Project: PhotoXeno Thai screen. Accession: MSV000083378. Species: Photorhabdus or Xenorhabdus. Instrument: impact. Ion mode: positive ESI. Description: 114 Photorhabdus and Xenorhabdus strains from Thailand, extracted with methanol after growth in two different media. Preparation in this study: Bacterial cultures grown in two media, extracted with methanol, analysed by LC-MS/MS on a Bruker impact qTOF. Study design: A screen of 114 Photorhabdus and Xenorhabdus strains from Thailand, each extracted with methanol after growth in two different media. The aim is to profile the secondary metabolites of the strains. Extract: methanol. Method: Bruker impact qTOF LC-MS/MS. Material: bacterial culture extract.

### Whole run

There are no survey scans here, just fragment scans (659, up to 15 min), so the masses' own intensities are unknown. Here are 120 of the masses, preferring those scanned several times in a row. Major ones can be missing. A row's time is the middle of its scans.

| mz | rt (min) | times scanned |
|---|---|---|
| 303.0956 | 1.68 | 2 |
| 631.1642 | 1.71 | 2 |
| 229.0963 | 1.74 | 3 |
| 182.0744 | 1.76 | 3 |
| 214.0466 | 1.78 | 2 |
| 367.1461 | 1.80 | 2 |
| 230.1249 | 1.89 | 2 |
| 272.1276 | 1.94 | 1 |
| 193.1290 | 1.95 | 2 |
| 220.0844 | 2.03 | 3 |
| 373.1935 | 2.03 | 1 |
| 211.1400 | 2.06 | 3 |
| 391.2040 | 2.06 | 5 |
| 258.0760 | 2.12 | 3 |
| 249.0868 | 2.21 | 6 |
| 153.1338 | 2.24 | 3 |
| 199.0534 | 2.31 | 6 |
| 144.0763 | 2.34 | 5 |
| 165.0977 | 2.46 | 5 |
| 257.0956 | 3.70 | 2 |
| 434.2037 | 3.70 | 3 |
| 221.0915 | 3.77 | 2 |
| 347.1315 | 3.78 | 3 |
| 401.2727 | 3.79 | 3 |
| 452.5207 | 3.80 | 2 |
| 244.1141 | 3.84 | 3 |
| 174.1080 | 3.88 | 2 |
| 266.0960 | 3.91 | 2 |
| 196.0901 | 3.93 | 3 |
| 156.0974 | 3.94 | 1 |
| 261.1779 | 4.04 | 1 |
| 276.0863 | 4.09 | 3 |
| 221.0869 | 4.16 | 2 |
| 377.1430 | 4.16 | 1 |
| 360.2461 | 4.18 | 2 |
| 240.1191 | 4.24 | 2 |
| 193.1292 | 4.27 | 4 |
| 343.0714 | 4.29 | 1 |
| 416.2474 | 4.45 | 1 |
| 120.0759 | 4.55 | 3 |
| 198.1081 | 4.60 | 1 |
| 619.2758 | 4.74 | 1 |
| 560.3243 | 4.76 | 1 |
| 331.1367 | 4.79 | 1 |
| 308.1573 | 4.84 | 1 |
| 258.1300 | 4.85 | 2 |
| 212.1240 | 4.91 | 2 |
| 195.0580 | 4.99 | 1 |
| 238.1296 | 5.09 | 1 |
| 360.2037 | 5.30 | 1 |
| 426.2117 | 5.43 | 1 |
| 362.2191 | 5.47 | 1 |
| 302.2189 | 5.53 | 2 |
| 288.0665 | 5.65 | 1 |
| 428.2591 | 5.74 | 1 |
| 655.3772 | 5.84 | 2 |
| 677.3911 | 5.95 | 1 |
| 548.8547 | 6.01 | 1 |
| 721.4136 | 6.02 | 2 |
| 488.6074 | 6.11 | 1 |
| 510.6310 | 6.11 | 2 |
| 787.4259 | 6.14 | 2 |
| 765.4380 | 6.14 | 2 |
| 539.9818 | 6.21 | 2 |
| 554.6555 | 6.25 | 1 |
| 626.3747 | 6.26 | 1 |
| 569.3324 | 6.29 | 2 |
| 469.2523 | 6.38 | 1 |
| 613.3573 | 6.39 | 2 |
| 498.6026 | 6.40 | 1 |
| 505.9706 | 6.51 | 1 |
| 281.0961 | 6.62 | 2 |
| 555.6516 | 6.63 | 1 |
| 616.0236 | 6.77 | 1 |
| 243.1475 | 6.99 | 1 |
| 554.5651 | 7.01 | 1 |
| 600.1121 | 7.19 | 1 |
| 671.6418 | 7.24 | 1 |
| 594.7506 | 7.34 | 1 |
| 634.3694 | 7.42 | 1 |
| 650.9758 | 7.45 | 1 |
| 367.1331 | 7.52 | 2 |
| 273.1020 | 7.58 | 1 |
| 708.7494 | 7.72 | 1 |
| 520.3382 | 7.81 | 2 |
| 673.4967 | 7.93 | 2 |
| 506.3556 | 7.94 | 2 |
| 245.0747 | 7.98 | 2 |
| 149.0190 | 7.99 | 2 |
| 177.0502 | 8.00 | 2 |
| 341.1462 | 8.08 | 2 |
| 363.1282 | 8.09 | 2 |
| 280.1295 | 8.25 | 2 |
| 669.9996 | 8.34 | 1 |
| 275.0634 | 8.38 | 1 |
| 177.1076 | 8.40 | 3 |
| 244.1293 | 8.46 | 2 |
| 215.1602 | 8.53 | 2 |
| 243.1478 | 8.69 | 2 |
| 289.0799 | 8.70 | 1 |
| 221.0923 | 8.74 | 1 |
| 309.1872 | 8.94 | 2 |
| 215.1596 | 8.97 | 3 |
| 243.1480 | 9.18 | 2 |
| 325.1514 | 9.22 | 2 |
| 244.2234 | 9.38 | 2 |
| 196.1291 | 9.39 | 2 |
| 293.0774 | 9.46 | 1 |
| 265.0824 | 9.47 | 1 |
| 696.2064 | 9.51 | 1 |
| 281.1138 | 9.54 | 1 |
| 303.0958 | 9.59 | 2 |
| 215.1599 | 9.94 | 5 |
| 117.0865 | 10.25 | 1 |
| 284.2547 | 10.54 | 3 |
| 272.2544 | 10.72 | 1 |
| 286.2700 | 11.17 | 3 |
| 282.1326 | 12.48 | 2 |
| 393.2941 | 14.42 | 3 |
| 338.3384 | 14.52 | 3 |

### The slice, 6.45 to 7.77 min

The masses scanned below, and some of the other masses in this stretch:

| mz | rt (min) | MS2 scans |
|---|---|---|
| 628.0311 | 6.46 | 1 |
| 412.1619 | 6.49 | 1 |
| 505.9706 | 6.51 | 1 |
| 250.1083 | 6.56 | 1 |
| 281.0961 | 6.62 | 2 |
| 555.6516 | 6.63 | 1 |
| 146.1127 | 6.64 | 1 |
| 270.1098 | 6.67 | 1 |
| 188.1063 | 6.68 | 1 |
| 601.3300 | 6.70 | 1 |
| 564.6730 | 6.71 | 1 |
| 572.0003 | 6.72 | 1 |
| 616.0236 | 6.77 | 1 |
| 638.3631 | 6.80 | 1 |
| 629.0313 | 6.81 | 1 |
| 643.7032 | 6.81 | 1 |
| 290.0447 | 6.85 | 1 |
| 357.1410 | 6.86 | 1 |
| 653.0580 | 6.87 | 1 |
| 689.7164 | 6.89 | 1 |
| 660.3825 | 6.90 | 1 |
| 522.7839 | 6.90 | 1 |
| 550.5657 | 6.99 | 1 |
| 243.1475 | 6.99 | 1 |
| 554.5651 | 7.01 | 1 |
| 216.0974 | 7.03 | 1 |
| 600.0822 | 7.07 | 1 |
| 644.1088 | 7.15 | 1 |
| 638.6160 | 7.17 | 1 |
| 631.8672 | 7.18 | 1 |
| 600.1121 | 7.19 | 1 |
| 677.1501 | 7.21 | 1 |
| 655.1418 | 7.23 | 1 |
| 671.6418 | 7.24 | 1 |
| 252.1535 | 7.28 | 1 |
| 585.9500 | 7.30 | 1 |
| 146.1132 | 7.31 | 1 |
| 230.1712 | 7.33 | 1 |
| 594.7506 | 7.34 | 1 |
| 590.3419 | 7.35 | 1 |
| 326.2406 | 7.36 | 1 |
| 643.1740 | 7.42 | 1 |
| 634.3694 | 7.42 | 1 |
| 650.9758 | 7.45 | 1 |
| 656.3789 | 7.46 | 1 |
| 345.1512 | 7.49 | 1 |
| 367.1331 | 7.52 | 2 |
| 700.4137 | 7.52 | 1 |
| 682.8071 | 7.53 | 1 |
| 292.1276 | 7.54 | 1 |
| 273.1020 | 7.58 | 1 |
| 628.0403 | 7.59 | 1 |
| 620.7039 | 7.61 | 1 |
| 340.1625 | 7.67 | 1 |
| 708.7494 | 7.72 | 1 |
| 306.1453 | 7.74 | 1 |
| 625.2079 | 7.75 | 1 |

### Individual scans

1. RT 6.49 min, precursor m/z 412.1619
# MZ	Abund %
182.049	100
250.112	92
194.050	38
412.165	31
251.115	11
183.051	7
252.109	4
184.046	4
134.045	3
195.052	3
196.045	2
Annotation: Ion C17H26N5O5S+, likely [M+H]+ of C17H25N5O5S; structure open. Class: Purine nucleosides.
Structure candidates for C17H25N5O5S [M+H]+, most likely first:
CSc1nc(NCC=C(C)C)c2ncn(C3OC(CO)C(O)C(O)C3O)c2n1 (in silico), p=0.21
something else, p=0.79

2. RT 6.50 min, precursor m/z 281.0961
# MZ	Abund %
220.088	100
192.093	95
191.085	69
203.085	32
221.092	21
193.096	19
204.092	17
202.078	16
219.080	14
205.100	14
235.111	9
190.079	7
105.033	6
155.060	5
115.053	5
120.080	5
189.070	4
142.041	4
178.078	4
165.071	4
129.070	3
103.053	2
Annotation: Reads as calcium adduct ion (CaC14H22OCl+).

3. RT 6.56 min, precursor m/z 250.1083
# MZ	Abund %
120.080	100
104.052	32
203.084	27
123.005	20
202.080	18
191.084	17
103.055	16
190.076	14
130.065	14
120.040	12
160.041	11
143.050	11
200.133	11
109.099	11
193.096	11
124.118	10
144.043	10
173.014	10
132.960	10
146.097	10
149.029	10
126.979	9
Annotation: Precursor loses C6H10O4 to 104.052.

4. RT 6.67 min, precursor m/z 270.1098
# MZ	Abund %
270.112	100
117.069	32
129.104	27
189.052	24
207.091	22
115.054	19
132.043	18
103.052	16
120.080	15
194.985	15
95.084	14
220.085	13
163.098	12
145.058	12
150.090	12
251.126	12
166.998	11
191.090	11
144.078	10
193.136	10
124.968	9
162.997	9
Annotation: Ion formula probably C16H16NO3+. This scan alone may not settle the call.

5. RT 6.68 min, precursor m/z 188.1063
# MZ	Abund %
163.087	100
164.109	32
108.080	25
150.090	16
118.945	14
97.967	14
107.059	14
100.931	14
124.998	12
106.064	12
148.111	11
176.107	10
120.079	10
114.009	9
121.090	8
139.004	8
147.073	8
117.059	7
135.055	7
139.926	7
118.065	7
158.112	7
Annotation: Ion formula probably C12H14NO+. This scan alone may not settle the call. Much of the strong signal is not assigned to this ion.

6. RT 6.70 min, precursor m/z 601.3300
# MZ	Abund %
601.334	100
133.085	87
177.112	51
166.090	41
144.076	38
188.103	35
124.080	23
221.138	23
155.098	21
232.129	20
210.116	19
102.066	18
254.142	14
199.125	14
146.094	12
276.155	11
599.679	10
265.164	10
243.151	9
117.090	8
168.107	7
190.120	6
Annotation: Formula candidates: C27H54O12P+ 0.25.

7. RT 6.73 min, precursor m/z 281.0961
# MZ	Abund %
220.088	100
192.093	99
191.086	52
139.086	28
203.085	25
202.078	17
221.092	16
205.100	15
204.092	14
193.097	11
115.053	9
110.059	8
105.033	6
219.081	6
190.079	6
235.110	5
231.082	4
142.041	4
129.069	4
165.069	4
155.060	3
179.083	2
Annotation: Reads as calcium adduct ion (CaC14H22OCl+).

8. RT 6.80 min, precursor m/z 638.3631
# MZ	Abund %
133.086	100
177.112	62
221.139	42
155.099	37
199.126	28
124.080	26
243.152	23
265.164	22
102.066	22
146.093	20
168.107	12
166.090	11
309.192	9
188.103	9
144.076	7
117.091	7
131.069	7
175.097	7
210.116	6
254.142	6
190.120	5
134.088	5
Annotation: Formula candidates: C30H57NO11P+ 0.28.

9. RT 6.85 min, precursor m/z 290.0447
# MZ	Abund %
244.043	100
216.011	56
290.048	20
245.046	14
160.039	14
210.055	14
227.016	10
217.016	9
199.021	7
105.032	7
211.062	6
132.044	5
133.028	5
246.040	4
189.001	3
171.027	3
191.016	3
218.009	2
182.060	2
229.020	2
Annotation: Ion C14H12NO4S+, likely [M+H]+ of C14H11NO4S; structure open.
Annotated peaks:
290.048 C14H12NO4S+ (precursor)
244.043 C13H10NO2S+ loss of CH2O2
227.016 C13H7O2S+ loss of CH5NO2
216.011 C11H6NO2S+ loss of C3H6O2
199.021 C12H7OS+ loss of C2H5NO3
160.039 C9H6NO2+ loss of C5H6O2S
133.028 C8H5O2+ loss of C6H7NO2S
132.044 C8H6NO+ loss of C6H6O3S
105.032 C7H5O+ loss of C7H7NO3S
Structure candidates for C14H11NO4S [M+H]+, most likely first:
O=C1C2=C(SCCC(C(=O)O)N2)C(=O)c2ccccc21 (in silico), p=0.20
something else, p=0.80

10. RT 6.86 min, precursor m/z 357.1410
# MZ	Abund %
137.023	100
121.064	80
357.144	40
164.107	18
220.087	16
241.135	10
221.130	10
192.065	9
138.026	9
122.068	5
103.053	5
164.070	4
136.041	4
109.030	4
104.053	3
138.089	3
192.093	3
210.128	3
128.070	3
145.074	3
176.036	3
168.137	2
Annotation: Ion formula probably C19H21N2O5+.
Annotated peaks:
357.144 C19H21N2O5+ (precursor)
192.065 C10H10NO3+ loss of C9H11NO2
164.107 C10H14NO+ loss of C9H7NO4
164.070 C9H10NO2+ loss of C10H11NO3
137.023 C7H5O3+
121.064 C8H9O+
103.053 C8H7+
Structure candidates for C19H20N2O5 [M+H]+, most likely first:
CC1OC(c2cccc(O)c2O)=NC1C(=O)NCCc1ccc(O)cc1 (in silico), p=0.14
something else, p=0.86

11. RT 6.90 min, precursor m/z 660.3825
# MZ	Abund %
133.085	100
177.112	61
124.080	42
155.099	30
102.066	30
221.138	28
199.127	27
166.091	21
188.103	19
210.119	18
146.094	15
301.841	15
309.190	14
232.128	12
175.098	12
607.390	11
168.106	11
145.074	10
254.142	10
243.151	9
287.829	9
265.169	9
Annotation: Ion formula probably C28H58N3O14+.
Annotated peaks:
309.190 C14H29O7+
265.169 C18H21N2+
232.128 C9H18N3O4+
146.094 C10H12N+
145.074 C9H9N2+
102.066 C3H8N3O+
Structure candidates for C28H57N3O14 [M+H]+, most likely first:
[N-]=[N+]=NCCOCCOCCOCCOCCOCCOCCOCCOCCOCCOCCOCCOCCOCCO, p=0.21
something else, p=0.79

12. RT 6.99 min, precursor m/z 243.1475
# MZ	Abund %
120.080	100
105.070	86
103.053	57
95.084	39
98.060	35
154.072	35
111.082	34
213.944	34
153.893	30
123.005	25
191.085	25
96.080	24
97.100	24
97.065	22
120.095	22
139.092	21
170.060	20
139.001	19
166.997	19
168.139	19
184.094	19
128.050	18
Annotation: Ion formula probably C15H19N2O+.

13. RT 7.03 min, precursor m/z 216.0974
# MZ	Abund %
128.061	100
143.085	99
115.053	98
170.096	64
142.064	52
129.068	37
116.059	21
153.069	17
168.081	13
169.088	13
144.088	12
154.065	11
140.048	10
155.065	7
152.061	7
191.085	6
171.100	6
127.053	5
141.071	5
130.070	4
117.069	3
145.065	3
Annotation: Ion C13H14NO2+, likely [M+H]+ of C13H13NO2; structure open.
Annotated peaks:
170.096 C12H12N+ loss of CH2O2
168.081 C12H10N+ loss of CH4O2
154.065 C11H8N+ loss of C2H6O2
153.069 C12H9+ loss of CH5NO2
143.085 C11H11+ loss of C2H3NO2
142.064 C10H8N+ loss of C3H6O2
141.071 C11H9+ loss of C2H5NO2
140.048 C10H6N+ loss of C3H8O2
129.068 C10H9+ loss of C3H5NO2
127.053 C10H7+ loss of C3H7NO2
115.053 C9H7+ loss of C4H7NO2

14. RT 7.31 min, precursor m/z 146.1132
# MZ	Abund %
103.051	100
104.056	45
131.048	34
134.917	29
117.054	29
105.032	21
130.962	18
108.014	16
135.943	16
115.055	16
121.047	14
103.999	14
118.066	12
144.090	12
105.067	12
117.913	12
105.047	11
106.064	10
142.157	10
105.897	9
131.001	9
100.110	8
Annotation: No confident match or formula.

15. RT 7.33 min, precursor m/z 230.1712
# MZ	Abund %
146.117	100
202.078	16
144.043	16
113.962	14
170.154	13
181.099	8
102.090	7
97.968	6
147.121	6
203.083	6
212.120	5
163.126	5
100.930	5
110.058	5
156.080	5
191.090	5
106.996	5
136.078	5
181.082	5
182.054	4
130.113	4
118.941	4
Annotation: Formula candidates: C12H24NO3+ 0.09.

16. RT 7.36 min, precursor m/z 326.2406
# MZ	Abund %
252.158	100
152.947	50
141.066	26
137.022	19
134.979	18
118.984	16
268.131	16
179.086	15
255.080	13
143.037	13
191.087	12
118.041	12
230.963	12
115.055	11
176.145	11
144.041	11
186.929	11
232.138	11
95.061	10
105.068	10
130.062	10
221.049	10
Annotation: Fragments with one fitting formula: 95.061 C5H7N2+.

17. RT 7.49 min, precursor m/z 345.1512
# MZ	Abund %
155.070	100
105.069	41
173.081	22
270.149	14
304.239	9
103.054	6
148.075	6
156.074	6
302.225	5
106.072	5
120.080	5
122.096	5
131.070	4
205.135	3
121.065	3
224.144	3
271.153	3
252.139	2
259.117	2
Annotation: Composition C16H25O8+; not identified further. This ion alone may not settle the call.
Annotated peaks:
173.081 C8H13O4+ loss of C8H12O4
155.070 C8H11O3+ loss of C8H14O5
105.069 C8H9+
103.054 C8H7+

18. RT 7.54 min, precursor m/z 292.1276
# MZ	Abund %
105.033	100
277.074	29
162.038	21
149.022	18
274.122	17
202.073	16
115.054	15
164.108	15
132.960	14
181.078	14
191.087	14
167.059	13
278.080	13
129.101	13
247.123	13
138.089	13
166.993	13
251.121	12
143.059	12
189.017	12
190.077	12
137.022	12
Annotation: Composition C17H19NNaO2+; not identified further. This ion alone may not settle the call.

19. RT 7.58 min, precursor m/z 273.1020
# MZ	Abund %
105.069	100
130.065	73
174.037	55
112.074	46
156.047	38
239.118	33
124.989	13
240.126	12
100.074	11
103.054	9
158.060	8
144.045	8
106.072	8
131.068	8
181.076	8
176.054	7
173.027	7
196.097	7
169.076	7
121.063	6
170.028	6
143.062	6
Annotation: Formula candidates: C15H17N2OS+ 0.16.

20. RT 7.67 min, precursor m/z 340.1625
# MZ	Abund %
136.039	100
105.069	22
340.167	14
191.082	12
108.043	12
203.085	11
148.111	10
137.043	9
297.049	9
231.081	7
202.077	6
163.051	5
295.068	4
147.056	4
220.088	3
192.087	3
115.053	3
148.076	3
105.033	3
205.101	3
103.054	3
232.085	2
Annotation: Formula candidates: C19H22N3O3+ 0.54. If right, neutral C19H21N3O3, [M+H]+. If C19H22N3O3+: fragment formulas: 231.081 C17H11O+, 203.085 C16H11+, 163.051 C8H7N2O2+, 148.111 C10H14N+, 136.039 C7H6NO2+, 108.043 C6H6NO+, 105.069 C8H9+.

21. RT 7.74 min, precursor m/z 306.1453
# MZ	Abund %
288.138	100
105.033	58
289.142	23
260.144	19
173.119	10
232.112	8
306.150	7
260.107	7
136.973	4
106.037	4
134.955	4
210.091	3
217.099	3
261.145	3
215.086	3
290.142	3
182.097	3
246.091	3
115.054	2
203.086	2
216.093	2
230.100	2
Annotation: Formula C20H19NO2 ([M+H]+), rings plus double bonds: 12. No structure assigned.
Annotated peaks:
306.150 C20H20NO2+ (precursor)
288.138 C20H18NO+ loss of H2O
260.144 C19H18N+ loss of CH2O2
260.107 C18H14NO+ loss of C2H6O
232.112 C17H14N+ loss of C3H6O2
105.033 C7H5O+

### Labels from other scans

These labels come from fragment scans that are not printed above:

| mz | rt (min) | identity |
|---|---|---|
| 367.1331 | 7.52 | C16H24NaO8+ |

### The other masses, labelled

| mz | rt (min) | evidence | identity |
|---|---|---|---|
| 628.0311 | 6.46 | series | likely an ethoxylated polymer, one of a series with steps of C2H4O |
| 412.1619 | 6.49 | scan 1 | probably C17H25N5O5S [M+H]+ |
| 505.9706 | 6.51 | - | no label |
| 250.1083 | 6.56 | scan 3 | no label |
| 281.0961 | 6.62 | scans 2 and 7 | probably a calcium adduct ion |
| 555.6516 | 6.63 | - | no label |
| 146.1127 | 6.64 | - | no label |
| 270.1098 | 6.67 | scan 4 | tentatively C16H16NO3+ |
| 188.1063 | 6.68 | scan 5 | tentatively C12H14NO+ (the spectrum may be mixed) |
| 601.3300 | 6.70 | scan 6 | no label |
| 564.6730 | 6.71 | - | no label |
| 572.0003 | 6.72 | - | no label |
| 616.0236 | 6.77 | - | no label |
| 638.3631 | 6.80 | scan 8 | no label |
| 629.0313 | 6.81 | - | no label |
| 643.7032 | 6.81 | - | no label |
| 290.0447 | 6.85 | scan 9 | probably C14H11NO4S [M+H]+ |
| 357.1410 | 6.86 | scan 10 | tentatively C19H21N2O5+ |
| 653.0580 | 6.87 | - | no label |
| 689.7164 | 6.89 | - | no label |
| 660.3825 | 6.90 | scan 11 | tentatively C28H58N3O14+ |
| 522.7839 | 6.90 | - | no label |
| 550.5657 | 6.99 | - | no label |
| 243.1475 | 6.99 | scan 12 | tentatively C15H19N2O+ |
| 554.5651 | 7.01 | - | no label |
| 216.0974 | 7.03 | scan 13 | probably C13H13NO2 [M+H]+ |
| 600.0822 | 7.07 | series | likely an ethoxylated polymer, one of a series with steps of C2H4O |
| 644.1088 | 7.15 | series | likely an ethoxylated polymer, one of a series with steps of C2H4O |
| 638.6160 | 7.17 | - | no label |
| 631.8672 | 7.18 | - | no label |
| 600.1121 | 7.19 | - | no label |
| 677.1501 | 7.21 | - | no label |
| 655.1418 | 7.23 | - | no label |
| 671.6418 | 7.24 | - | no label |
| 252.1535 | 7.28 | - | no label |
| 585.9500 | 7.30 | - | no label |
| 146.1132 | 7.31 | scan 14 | no label |
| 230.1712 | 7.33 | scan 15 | no label |
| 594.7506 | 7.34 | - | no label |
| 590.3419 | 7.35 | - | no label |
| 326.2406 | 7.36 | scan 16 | no label |
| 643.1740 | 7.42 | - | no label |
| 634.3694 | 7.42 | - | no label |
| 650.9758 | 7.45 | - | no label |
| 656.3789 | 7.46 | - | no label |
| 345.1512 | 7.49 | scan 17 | probably C16H25O8+ |
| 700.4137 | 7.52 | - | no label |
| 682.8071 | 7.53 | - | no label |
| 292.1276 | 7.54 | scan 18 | probably C17H19NNaO2+ |
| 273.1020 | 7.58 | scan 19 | no label |
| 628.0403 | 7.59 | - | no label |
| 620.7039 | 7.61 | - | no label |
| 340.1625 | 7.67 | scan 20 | no label |
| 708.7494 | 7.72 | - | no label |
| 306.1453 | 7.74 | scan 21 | probably C20H19NO2 [M+H]+ |
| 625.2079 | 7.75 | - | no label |